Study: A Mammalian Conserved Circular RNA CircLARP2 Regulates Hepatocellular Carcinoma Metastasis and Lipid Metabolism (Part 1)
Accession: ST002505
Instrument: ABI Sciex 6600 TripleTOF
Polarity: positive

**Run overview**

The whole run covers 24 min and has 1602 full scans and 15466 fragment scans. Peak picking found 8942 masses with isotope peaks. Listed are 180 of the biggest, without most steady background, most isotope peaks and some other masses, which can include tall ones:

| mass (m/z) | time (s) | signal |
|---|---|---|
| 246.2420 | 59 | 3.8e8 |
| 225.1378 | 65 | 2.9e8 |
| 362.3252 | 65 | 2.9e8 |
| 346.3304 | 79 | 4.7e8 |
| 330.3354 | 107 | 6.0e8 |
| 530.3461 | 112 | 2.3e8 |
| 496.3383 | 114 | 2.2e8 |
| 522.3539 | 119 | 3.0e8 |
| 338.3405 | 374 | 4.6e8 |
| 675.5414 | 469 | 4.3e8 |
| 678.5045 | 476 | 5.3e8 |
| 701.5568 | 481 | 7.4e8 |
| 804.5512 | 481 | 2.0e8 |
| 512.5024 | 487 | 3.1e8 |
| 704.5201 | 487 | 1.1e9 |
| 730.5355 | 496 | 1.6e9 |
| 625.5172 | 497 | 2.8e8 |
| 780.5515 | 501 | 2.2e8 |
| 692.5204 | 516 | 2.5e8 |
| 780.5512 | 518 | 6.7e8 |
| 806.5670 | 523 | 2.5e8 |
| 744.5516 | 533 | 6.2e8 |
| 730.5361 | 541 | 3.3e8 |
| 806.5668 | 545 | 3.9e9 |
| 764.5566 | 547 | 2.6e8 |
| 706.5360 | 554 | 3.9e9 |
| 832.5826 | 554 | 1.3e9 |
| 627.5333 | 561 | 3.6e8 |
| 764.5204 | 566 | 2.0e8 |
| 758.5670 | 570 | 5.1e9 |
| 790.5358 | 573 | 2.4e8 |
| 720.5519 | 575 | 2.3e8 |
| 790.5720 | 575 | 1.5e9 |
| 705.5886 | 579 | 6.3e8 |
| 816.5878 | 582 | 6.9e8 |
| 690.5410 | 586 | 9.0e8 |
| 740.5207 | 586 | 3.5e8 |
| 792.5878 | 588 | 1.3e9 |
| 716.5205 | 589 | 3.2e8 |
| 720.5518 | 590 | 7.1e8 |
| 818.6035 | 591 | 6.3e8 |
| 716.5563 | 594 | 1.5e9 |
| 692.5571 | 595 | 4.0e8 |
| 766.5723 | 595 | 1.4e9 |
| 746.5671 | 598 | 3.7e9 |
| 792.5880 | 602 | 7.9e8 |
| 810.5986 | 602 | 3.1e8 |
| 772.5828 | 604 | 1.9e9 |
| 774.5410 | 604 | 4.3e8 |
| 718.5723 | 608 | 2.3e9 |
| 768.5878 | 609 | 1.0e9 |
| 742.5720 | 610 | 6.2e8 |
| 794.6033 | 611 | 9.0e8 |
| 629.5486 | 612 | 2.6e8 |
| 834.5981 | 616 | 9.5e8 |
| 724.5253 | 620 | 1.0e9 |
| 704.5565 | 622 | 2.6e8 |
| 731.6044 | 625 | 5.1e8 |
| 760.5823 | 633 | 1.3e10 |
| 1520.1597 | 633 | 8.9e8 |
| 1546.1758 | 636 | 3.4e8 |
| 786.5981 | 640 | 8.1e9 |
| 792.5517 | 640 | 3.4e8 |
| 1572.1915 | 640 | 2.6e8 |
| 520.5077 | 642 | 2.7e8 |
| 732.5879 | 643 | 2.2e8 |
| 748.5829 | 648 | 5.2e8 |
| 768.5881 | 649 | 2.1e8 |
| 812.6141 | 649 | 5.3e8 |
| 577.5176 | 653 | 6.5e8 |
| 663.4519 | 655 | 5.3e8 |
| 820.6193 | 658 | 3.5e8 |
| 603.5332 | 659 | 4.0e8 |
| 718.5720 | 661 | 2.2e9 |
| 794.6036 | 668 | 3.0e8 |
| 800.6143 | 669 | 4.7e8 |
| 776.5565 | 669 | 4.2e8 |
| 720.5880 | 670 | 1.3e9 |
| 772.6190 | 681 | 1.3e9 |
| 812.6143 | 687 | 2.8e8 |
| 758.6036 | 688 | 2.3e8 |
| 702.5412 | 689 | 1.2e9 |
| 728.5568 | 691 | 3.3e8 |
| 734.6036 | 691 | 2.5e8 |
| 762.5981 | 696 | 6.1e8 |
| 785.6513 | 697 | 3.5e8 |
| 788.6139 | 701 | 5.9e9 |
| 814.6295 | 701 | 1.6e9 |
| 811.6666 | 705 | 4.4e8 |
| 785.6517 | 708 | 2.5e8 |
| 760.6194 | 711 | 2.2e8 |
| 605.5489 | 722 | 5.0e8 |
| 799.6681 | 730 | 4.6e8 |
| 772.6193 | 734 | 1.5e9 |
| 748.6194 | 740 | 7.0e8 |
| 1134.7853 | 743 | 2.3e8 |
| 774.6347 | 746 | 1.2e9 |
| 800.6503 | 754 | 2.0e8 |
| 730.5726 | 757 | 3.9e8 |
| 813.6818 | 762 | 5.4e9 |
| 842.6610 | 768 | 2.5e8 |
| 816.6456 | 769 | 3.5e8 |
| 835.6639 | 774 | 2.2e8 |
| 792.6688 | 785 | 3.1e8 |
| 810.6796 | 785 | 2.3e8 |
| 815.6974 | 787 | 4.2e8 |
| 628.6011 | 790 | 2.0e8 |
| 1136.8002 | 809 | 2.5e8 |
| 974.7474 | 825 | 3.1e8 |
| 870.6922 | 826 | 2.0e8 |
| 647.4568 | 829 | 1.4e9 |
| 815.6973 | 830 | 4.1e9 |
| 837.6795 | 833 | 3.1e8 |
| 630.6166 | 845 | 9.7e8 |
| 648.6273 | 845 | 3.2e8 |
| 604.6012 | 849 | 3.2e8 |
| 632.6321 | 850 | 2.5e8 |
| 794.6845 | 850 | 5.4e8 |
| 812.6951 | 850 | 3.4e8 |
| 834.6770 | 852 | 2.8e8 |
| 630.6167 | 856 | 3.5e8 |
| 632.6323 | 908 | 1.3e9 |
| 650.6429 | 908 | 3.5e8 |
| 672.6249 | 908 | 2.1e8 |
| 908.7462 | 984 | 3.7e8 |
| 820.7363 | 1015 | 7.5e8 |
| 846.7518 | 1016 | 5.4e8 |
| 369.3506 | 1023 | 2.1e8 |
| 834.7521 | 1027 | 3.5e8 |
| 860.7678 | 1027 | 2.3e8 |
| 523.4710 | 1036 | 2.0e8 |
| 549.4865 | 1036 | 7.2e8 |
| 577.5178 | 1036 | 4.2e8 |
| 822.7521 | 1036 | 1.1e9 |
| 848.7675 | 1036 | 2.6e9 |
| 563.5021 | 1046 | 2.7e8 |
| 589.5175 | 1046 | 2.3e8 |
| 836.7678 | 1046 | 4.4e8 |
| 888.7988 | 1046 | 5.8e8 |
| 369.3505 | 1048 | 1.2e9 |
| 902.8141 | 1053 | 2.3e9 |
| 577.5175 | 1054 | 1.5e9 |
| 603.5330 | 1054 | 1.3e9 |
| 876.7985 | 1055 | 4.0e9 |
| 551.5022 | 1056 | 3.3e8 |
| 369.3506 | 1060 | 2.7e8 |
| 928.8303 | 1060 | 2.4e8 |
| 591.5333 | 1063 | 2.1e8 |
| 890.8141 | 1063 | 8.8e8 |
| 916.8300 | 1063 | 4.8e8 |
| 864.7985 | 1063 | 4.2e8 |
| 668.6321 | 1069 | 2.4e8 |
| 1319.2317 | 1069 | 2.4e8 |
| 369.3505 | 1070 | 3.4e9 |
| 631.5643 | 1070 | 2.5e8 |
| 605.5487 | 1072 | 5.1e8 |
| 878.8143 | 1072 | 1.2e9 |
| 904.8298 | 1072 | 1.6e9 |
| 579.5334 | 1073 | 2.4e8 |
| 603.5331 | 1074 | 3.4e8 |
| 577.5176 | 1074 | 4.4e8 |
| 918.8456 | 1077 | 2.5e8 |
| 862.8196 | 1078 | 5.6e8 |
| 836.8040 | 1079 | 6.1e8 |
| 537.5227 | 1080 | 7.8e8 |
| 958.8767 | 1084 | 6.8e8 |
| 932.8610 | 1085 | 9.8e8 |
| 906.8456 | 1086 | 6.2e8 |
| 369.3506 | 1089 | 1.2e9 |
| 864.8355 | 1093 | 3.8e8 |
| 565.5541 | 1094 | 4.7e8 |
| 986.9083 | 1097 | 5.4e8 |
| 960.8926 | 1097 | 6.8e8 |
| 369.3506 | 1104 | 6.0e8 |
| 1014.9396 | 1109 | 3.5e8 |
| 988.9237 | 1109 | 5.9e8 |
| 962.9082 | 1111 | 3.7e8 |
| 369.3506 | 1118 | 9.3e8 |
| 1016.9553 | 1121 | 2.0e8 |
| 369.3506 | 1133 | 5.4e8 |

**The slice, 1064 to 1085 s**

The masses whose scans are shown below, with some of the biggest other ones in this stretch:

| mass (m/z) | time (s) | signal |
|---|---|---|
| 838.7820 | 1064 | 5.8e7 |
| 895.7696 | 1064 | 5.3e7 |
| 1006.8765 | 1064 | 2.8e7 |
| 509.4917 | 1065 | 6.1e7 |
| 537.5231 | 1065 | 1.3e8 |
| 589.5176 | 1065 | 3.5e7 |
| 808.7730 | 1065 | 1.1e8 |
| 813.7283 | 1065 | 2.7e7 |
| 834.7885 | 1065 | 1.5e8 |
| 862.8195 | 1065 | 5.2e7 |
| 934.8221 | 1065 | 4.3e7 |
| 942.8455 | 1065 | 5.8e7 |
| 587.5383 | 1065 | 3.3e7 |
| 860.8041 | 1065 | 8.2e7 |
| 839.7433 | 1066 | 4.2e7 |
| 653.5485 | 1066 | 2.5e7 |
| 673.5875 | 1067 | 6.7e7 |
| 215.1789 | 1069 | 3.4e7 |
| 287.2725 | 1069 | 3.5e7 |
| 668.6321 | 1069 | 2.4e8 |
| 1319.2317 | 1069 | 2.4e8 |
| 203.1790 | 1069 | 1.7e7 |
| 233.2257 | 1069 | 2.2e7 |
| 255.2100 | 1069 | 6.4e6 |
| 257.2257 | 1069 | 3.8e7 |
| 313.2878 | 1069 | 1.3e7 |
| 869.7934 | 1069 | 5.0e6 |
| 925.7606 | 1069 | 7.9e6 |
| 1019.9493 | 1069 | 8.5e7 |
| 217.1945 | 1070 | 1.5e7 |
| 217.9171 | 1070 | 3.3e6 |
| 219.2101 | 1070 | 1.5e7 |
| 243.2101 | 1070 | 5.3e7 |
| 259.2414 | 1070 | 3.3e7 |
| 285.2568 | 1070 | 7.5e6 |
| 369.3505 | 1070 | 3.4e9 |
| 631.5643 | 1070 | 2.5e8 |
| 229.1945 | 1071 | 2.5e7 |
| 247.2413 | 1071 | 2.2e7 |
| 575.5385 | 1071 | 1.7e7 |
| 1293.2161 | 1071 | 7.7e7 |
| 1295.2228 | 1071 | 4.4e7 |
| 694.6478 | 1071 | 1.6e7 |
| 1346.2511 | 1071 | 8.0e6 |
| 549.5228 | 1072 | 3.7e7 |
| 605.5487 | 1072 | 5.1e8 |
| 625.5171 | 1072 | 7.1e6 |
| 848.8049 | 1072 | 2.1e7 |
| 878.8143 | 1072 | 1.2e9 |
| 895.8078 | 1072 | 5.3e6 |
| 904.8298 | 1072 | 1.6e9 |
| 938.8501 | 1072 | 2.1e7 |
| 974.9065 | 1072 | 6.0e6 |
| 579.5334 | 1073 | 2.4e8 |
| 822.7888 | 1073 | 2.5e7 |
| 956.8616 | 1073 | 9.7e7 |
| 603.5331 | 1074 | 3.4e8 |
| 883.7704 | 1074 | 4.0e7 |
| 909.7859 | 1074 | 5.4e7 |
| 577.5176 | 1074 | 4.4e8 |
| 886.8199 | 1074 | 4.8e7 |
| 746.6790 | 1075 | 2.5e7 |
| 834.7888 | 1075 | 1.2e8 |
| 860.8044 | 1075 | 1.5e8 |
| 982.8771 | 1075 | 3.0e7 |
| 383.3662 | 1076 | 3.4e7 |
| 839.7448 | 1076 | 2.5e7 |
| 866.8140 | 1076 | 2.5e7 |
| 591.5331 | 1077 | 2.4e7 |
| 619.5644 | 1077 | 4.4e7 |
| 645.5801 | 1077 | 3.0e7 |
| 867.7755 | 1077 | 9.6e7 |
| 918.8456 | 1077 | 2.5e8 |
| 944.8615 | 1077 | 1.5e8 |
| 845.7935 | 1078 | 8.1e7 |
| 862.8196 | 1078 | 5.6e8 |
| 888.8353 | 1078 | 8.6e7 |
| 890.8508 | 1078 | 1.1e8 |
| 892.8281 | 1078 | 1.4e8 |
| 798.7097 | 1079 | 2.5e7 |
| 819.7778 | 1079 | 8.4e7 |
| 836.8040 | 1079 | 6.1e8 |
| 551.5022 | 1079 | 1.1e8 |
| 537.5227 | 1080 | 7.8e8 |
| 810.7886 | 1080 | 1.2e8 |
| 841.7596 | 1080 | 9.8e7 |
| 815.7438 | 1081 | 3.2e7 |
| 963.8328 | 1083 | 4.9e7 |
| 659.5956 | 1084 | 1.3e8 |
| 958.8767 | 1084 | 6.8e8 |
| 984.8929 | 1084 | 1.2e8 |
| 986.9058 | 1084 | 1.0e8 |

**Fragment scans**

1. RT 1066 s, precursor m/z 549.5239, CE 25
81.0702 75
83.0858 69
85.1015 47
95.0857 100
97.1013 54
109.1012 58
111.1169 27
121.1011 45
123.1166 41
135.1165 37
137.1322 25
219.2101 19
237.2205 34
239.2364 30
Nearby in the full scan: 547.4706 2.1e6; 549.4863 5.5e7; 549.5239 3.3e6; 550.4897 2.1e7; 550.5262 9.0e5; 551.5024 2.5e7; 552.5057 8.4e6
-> Small ions: 109.1012 C8H13+, 97.1013 C7H13+, 95.0857 C7H11+, 83.0858 C6H11+, 81.0702 C6H9+. Formula candidates: C36H69O3+ 0.63. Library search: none. The spectrum may be mixed.

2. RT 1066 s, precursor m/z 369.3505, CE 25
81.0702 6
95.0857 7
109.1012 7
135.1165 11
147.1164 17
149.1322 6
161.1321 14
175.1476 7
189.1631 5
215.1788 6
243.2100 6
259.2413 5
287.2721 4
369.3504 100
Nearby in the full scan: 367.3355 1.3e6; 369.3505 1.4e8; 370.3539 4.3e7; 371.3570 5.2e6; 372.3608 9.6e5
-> Ion formula C27H45+; adduct and structure open. Confidence 1.00. Class: Steroids and steroid derivatives.

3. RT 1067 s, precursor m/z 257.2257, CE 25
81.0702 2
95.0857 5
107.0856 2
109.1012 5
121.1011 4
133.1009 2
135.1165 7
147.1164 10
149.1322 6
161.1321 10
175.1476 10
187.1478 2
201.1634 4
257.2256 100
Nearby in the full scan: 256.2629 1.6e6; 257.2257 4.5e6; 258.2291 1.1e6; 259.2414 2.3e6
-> Ion formula C19H29+; adduct and structure open. Confidence 1.00. Class: Steroids and steroid derivatives.

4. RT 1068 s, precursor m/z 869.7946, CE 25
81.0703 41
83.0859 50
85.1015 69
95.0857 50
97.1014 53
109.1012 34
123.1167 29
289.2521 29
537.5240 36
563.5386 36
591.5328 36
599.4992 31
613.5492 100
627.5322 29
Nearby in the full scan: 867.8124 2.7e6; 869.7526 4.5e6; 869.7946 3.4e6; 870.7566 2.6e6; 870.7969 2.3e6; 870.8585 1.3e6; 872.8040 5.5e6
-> Small ions: 97.1014 C7H13+, 95.0857 C7H11+, 85.1015 C6H13+, 83.0859 C6H11+, 81.0703 C6H9+. Formula: undetermined. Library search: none. The spectrum may be mixed.

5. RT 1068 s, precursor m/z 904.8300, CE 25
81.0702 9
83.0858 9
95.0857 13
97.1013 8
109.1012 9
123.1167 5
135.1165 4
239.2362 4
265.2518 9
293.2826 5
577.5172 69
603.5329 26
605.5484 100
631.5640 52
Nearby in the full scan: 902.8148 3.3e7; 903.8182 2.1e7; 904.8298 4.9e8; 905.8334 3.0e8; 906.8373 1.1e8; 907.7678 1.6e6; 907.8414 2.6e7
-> Level 3: TG 54:2 | C57H106O6 | [M+NH4]+.

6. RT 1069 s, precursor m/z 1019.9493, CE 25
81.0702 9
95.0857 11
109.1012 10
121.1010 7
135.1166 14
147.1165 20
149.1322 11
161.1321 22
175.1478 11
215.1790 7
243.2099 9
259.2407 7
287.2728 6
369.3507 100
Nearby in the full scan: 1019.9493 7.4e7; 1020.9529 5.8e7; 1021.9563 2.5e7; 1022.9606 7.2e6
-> Small ions: 161.1321 C12H17+, 149.1322 C11H17+, 147.1165 C11H15+, 135.1166 C10H15+, 95.0857 C7H11+. Formula: undetermined. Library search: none.

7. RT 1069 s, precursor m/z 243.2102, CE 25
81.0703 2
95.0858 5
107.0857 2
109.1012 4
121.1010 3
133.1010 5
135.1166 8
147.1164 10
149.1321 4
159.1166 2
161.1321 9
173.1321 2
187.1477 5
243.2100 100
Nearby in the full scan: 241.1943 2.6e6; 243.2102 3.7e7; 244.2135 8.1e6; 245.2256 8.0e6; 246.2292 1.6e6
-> Comes out with scan 2, whose fragments include this mass, so it may be a piece formed before the scan. Without that clue: Ion formula C18H27+; adduct and structure open. Confidence 1.00.

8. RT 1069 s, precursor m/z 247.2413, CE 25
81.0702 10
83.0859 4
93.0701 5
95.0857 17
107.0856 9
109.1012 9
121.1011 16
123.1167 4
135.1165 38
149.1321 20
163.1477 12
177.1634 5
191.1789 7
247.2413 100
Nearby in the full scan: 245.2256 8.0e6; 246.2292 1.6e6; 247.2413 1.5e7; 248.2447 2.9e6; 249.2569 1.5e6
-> Ion formula C18H31+; adduct and structure open. Confidence 1.00.

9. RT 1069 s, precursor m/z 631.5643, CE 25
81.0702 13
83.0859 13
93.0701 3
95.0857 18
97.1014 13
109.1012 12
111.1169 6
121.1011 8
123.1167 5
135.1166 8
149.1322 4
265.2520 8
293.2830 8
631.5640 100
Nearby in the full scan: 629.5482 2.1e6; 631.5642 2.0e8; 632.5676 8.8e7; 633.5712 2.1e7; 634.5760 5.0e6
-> Ion formula C41H75O4+; adduct and structure open. Confidence 0.95. Class: Glycerolipids.

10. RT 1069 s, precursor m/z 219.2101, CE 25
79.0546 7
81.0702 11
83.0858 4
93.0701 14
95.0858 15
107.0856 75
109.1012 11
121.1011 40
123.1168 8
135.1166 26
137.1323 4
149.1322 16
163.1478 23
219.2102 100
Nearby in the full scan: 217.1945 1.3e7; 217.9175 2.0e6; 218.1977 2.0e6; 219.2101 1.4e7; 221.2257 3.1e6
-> Ion formula C16H27+; adduct and structure open. Confidence 1.00.

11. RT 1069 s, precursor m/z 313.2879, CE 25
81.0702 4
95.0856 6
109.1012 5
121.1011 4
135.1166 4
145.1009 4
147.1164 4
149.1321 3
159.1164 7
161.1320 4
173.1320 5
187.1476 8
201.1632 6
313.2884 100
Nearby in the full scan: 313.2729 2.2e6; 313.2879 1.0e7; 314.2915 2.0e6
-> Ion formula C23H37+; adduct and structure open. Confidence 0.90.

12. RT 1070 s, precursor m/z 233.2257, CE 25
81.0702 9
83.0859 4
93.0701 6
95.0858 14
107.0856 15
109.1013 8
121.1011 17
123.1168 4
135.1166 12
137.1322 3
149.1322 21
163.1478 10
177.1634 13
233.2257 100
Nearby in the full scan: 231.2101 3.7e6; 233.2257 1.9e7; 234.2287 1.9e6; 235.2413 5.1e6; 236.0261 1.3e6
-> Ion formula C17H29+; adduct and structure open. Confidence 1.00.

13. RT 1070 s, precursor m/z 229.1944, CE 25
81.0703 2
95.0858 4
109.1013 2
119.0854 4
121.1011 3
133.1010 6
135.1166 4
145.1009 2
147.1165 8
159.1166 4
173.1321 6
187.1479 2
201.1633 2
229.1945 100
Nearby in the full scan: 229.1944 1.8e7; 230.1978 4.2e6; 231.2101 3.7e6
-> Ion formula C17H25+; adduct and structure open. Confidence 0.99.

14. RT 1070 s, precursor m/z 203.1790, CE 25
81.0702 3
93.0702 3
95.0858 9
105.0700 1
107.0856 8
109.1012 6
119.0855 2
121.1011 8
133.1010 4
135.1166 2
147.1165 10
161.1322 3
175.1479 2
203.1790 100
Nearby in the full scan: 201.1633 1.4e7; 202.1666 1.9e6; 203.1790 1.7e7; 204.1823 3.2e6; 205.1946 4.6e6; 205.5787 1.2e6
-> Ion formula C15H23+; adduct and structure open. Confidence 1.00.

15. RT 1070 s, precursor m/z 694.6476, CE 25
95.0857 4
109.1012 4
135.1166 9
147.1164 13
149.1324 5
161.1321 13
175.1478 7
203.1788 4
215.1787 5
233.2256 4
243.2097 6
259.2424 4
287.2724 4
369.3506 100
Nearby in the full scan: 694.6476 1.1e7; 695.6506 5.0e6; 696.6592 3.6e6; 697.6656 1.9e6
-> Fragments are those of a cholesteryl ester. Mass fits CE 20:2, C47H80O2, as [M+NH4]+.

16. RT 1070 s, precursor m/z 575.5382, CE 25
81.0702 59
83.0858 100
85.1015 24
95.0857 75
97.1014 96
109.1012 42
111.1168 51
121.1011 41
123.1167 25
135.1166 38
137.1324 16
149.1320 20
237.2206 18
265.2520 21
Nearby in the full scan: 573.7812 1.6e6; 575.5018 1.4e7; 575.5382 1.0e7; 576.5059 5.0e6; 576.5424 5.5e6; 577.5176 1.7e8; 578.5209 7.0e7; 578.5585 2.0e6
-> Tentative composition C38H71O3+. Confidence 0.52. The spectrum may be mixed.

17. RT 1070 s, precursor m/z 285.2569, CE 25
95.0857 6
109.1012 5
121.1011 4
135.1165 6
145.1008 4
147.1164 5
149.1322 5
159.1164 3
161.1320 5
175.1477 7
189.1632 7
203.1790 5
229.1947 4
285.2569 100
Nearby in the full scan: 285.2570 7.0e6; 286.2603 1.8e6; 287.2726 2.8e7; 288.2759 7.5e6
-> Ion formula C21H33+; adduct and structure open. Confidence 1.00.

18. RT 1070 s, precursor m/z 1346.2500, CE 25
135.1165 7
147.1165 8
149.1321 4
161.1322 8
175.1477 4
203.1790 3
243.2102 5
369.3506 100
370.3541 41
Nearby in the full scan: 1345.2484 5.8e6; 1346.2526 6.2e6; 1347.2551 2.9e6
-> Small ions: 161.1322 C12H17+, 147.1165 C11H15+, 135.1165 C10H15+. Formula: undetermined. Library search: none.

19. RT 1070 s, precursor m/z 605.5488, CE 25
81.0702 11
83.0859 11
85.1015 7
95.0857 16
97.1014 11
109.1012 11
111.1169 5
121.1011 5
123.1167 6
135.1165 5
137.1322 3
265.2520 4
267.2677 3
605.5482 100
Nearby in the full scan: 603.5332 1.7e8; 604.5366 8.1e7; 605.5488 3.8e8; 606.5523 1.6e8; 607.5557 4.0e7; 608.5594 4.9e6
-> Ion formula C39H73O4+; adduct and structure open. Confidence 1.00. Class: Glycerolipids.

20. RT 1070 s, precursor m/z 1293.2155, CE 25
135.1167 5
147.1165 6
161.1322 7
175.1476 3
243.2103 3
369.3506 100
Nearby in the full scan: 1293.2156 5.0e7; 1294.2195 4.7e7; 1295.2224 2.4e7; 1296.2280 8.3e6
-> Small ions: 161.1322 C12H17+, 147.1165 C11H15+, 135.1167 C10H15+. Formula: undetermined. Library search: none.

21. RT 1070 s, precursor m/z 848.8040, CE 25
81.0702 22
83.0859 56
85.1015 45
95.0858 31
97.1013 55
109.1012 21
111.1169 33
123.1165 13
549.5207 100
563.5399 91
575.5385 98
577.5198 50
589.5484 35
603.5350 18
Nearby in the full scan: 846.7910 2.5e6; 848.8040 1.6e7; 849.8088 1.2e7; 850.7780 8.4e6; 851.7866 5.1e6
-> Tentative composition C54H106NO5+. Confidence 0.84.

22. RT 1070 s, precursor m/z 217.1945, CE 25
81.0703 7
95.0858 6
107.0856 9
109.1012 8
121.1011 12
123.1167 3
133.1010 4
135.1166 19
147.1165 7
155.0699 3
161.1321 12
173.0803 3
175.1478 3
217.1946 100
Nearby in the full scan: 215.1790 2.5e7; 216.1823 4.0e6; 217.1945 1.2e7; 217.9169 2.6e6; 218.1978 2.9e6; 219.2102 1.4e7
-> Ion formula C16H25+; adduct and structure open. Confidence 1.00.

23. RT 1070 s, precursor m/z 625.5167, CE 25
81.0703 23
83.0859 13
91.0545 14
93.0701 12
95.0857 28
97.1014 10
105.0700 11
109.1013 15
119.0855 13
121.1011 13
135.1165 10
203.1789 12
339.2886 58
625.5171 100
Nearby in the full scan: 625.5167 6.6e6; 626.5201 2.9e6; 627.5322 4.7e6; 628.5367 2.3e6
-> Likely formula C41H70O5 ([M+H-H2O]+, ion C41H69O4+). Confidence 0.97. Class: Glycerolipids.

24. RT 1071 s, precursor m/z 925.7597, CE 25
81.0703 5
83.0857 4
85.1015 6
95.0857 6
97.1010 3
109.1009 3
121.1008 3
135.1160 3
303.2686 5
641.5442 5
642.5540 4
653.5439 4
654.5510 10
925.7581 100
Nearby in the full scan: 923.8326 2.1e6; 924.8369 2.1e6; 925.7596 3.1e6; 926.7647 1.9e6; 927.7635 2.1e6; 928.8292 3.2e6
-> Ion formula C57H106KO6+; adduct and structure open. Confidence 0.95. Class: Glycerolipids. This ion alone may not settle the call.

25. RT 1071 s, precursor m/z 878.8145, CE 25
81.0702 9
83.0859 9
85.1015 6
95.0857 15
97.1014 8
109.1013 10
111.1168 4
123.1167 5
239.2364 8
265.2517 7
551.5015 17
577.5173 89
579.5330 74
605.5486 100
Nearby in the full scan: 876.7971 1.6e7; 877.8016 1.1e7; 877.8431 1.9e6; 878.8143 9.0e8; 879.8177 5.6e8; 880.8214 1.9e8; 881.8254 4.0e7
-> [M+NH4]+ of TG 52:1, C55H104O6 (rule-based lipid annotation).

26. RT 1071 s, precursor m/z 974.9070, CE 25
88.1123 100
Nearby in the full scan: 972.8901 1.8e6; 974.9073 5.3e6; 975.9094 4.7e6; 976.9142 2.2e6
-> Tentative composition C62H120NO6+. Confidence 0.72.

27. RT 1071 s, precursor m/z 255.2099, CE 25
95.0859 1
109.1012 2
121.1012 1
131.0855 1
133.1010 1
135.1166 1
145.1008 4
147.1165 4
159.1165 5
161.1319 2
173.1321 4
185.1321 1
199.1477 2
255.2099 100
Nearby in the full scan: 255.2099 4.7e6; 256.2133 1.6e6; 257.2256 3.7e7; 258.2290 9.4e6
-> Ion formula C19H27+; adduct and structure open. Confidence 1.00. Class: Steroids and steroid derivatives.

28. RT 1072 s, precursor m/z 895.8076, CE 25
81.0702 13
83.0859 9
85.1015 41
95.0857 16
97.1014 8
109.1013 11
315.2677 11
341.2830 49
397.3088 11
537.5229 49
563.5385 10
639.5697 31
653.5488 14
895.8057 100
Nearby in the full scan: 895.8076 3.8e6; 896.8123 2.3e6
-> Small ions: 109.1013 C8H13+, 95.0857 C7H11+, 85.1015 C6H13+, 83.0859 C6H11+, 81.0702 C6H9+. Formula: undetermined. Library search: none.

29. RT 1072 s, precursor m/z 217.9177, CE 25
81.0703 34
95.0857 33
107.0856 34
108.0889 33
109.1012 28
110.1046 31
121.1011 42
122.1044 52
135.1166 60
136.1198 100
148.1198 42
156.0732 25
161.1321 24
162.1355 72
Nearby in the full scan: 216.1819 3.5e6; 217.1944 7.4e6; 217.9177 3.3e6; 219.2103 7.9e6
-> Formula: undetermined. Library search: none.

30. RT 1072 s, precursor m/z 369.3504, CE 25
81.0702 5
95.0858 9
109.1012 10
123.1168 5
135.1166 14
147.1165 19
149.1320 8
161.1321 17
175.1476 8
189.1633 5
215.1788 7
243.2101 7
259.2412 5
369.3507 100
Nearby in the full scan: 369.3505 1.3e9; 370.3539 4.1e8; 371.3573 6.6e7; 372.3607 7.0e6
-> Ion formula C27H45+; adduct and structure open. Confidence 1.00. Class: Steroids and steroid derivatives.

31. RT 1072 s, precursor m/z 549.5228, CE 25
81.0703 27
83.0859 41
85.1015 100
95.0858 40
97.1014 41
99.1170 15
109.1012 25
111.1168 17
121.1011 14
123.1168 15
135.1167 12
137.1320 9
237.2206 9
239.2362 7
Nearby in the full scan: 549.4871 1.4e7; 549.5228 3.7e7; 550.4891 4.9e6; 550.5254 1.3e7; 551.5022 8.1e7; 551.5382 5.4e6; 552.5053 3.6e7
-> Precursor ion composition C36H69O3+; no structure assigned.

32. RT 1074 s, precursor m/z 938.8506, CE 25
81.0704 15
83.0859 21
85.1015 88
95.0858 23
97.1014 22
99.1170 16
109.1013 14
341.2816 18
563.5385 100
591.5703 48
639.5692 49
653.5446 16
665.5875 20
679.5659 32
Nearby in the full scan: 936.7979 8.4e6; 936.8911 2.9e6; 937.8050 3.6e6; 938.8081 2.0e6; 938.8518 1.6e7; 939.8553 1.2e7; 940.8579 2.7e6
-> Tentative composition C61H112NO5+.

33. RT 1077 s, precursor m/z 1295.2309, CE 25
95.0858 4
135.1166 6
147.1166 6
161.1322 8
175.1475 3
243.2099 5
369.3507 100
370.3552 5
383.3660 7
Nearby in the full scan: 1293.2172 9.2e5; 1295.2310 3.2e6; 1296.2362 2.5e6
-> Small ions: 161.1322 C12H17+, 147.1166 C11H15+, 135.1166 C10H15+. Formula: undetermined. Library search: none.

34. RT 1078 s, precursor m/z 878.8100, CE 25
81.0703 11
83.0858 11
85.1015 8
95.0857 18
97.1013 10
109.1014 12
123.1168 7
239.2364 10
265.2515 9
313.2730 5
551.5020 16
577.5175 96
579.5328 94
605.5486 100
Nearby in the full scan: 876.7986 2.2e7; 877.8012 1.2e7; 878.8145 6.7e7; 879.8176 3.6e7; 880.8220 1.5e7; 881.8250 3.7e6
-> Small ions: 109.1014 C8H13+, 97.1013 C7H13+, 95.0857 C7H11+, 83.0858 C6H11+, 81.0703 C6H9+. Formula: undetermined. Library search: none.

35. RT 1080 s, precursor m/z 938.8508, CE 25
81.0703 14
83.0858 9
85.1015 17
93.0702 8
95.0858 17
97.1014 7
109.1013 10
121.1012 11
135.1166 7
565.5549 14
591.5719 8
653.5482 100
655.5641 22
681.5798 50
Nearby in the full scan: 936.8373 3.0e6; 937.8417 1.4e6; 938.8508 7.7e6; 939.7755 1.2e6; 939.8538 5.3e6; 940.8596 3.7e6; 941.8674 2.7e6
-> Tentative composition C61H112NO5+. Confidence 0.89. Class: Glycerolipids.

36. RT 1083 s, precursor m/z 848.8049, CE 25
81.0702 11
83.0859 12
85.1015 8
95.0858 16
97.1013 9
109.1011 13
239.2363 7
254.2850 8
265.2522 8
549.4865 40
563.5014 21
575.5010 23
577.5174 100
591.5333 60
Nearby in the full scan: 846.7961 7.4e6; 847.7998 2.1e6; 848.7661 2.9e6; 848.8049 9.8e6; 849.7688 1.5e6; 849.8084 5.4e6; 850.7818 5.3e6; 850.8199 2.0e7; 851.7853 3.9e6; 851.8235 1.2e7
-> Tentative composition C54H106NO5+.

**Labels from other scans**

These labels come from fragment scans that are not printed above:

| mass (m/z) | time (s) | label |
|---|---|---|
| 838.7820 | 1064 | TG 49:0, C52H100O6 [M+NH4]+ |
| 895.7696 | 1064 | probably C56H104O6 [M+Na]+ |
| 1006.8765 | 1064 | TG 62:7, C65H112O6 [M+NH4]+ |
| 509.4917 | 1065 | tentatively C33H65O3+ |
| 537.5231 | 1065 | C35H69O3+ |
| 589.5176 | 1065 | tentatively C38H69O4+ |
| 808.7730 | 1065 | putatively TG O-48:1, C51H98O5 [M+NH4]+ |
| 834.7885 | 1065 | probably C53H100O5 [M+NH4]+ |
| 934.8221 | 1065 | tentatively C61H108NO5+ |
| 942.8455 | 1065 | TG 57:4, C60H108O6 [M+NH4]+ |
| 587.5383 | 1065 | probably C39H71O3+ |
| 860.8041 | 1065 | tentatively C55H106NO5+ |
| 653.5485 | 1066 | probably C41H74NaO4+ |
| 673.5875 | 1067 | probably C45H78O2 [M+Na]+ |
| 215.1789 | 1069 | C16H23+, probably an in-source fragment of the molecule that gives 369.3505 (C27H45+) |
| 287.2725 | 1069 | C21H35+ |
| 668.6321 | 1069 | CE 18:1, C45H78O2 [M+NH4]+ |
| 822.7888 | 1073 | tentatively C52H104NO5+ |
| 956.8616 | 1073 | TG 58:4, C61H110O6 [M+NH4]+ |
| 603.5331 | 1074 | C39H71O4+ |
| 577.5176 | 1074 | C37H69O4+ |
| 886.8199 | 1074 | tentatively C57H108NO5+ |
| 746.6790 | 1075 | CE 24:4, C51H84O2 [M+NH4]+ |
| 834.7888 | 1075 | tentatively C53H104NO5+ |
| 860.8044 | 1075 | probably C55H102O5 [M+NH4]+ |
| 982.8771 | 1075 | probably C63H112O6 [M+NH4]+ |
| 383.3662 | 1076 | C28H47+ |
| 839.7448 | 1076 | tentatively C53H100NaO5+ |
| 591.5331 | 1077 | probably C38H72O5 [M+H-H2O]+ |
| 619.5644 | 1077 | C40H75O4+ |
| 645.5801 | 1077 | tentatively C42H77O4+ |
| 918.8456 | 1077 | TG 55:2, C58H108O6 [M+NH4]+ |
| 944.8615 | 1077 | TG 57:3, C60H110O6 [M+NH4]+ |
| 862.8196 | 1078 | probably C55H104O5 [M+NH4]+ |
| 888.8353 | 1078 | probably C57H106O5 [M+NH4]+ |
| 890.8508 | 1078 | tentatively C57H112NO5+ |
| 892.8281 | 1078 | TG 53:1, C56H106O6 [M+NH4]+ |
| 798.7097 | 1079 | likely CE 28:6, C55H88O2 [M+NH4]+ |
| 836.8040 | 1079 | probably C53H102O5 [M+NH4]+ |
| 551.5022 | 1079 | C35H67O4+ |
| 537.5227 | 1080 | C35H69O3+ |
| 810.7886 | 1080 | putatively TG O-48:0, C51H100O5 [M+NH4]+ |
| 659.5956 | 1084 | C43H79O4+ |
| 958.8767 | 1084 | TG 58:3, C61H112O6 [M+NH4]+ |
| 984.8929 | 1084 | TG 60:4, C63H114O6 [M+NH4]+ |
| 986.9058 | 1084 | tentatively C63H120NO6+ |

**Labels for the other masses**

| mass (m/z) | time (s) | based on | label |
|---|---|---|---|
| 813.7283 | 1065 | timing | probably [M+Na]+ of the molecule that gives 808.7730 (putatively TG O-48:1) |
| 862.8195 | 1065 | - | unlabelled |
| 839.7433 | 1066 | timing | probably [M+Na]+ of the molecule that gives 834.7885 (C53H100O5) |
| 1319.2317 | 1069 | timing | probably [2M+NH4]+ of the molecule that gives 668.6321 (CE 18:1) |
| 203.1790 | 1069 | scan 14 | C15H23+ |
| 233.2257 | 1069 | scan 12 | C17H29+ |
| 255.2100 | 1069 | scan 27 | C19H27+ |
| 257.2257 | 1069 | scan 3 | C19H29+ |
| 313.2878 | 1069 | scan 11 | C23H37+ |
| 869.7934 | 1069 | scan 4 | unlabelled |
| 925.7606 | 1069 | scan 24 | probably C57H106KO6+ |
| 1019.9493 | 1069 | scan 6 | unlabelled |
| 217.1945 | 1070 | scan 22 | C16H25+ |
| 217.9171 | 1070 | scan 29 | unlabelled |
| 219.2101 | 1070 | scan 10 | C16H27+ |
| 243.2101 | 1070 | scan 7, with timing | C18H27+, probably an in-source fragment of the molecule that gives 369.3505 (C27H45+) |
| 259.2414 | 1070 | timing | probably an in-source fragment of the molecule that gives 369.3505 (C27H45+) |
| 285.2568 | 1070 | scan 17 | C21H33+ |
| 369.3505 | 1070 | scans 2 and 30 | C27H45+ |
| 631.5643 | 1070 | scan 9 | C41H75O4+ |
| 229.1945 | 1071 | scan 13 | C17H25+ |
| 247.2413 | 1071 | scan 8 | C18H31+ |
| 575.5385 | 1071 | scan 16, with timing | C38H71O3+, probably an in-source fragment of the molecule that gives 848.8049 (tentatively C54H106NO5+) |
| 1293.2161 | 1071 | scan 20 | unlabelled |
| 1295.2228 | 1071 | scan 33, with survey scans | probably an isotope peak of 1293.2161 |
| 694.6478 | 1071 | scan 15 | CE 20:2, C47H80O2 [M+NH4]+ |
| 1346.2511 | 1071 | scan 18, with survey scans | probably an isotope peak of 1345.2483 |
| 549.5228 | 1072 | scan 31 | C36H69O3+ |
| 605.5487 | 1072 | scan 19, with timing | C39H73O4+, probably an in-source fragment of the molecule that gives 878.8143 (TG 52:1) |
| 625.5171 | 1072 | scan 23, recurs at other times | probably C41H70O5 [M+H-H2O]+ (perhaps background, or a peak's tail) |
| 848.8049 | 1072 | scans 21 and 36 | tentatively C54H106NO5+ |
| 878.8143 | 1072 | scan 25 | TG 52:1, C55H104O6 [M+NH4]+ |
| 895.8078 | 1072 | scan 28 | unlabelled |
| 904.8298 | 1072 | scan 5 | TG 54:2, C57H106O6 [M+NH4]+ |
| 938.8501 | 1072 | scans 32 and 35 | tentatively C61H112NO5+ |
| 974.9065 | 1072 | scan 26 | tentatively C62H120NO6+ |
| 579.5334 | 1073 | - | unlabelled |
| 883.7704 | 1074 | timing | probably [M+Na]+ of the molecule that gives 878.8143 (TG 52:1) |
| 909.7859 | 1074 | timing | probably [M+Na]+ of the molecule that gives 904.8298 (TG 54:2) |
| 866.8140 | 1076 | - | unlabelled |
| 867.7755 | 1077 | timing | probably [M+Na]+ of the molecule that gives 862.8196 (C55H104O5) |
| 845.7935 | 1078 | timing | probably [M+H]+ of the molecule that gives 862.8196 (C55H104O5) |
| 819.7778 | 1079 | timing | probably [M+H]+ of the molecule that gives 836.8040 (C53H102O5) |
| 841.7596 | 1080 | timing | probably [M+Na]+ of the molecule that gives 836.8040 (C53H102O5) |
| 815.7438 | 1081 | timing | probably [M+Na]+ of the molecule that gives 810.7886 (putatively TG O-48:0) |
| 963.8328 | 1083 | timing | probably [M+Na]+ of the molecule that gives 958.8767 (TG 58:3) |

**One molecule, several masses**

- At 1065 s, 2 masses probably come from one molecule, putatively TG O-48:1 (C51H98O5): 808.7730 [M+NH4]+ and 813.7283 [M+Na]+.
- At 1065 s, 2 masses probably come from one molecule, C53H100O5: 834.7885 [M+NH4]+ and 839.7433 [M+Na]+.
- At 1069 s, 2 masses probably come from one molecule, CE 18:1 (C45H78O2): 668.6321 [M+NH4]+ and 1319.2317 [2M+NH4]+.
- At 1072 s, 2 masses probably come from one molecule, TG 54:2 (C57H106O6): 904.8298 [M+NH4]+ and 909.7859 [M+Na]+.
- At 1072 s, 3 masses probably come from one molecule, TG 52:1 (C55H104O6): 878.8143 [M+NH4]+, 883.7704 [M+Na]+ and 605.5487 fragment.
- At 1078 s, 3 masses probably come from one molecule, C55H104O5: 862.8196 [M+NH4]+, 845.7935 [M+H]+ and 867.7755 [M+Na]+.
- At 1079 s, 3 masses probably come from one molecule, C53H102O5: 836.8040 [M+NH4]+, 819.7778 [M+H]+ and 841.7596 [M+Na]+.
- At 1080 s, 2 masses probably come from one molecule, putatively TG O-48:0 (C51H100O5): 810.7886 [M+NH4]+ and 815.7438 [M+Na]+.
- At 1084 s, 2 masses probably come from one molecule, TG 58:3 (C61H112O6): 958.8767 [M+NH4]+ and 963.8328 [M+Na]+.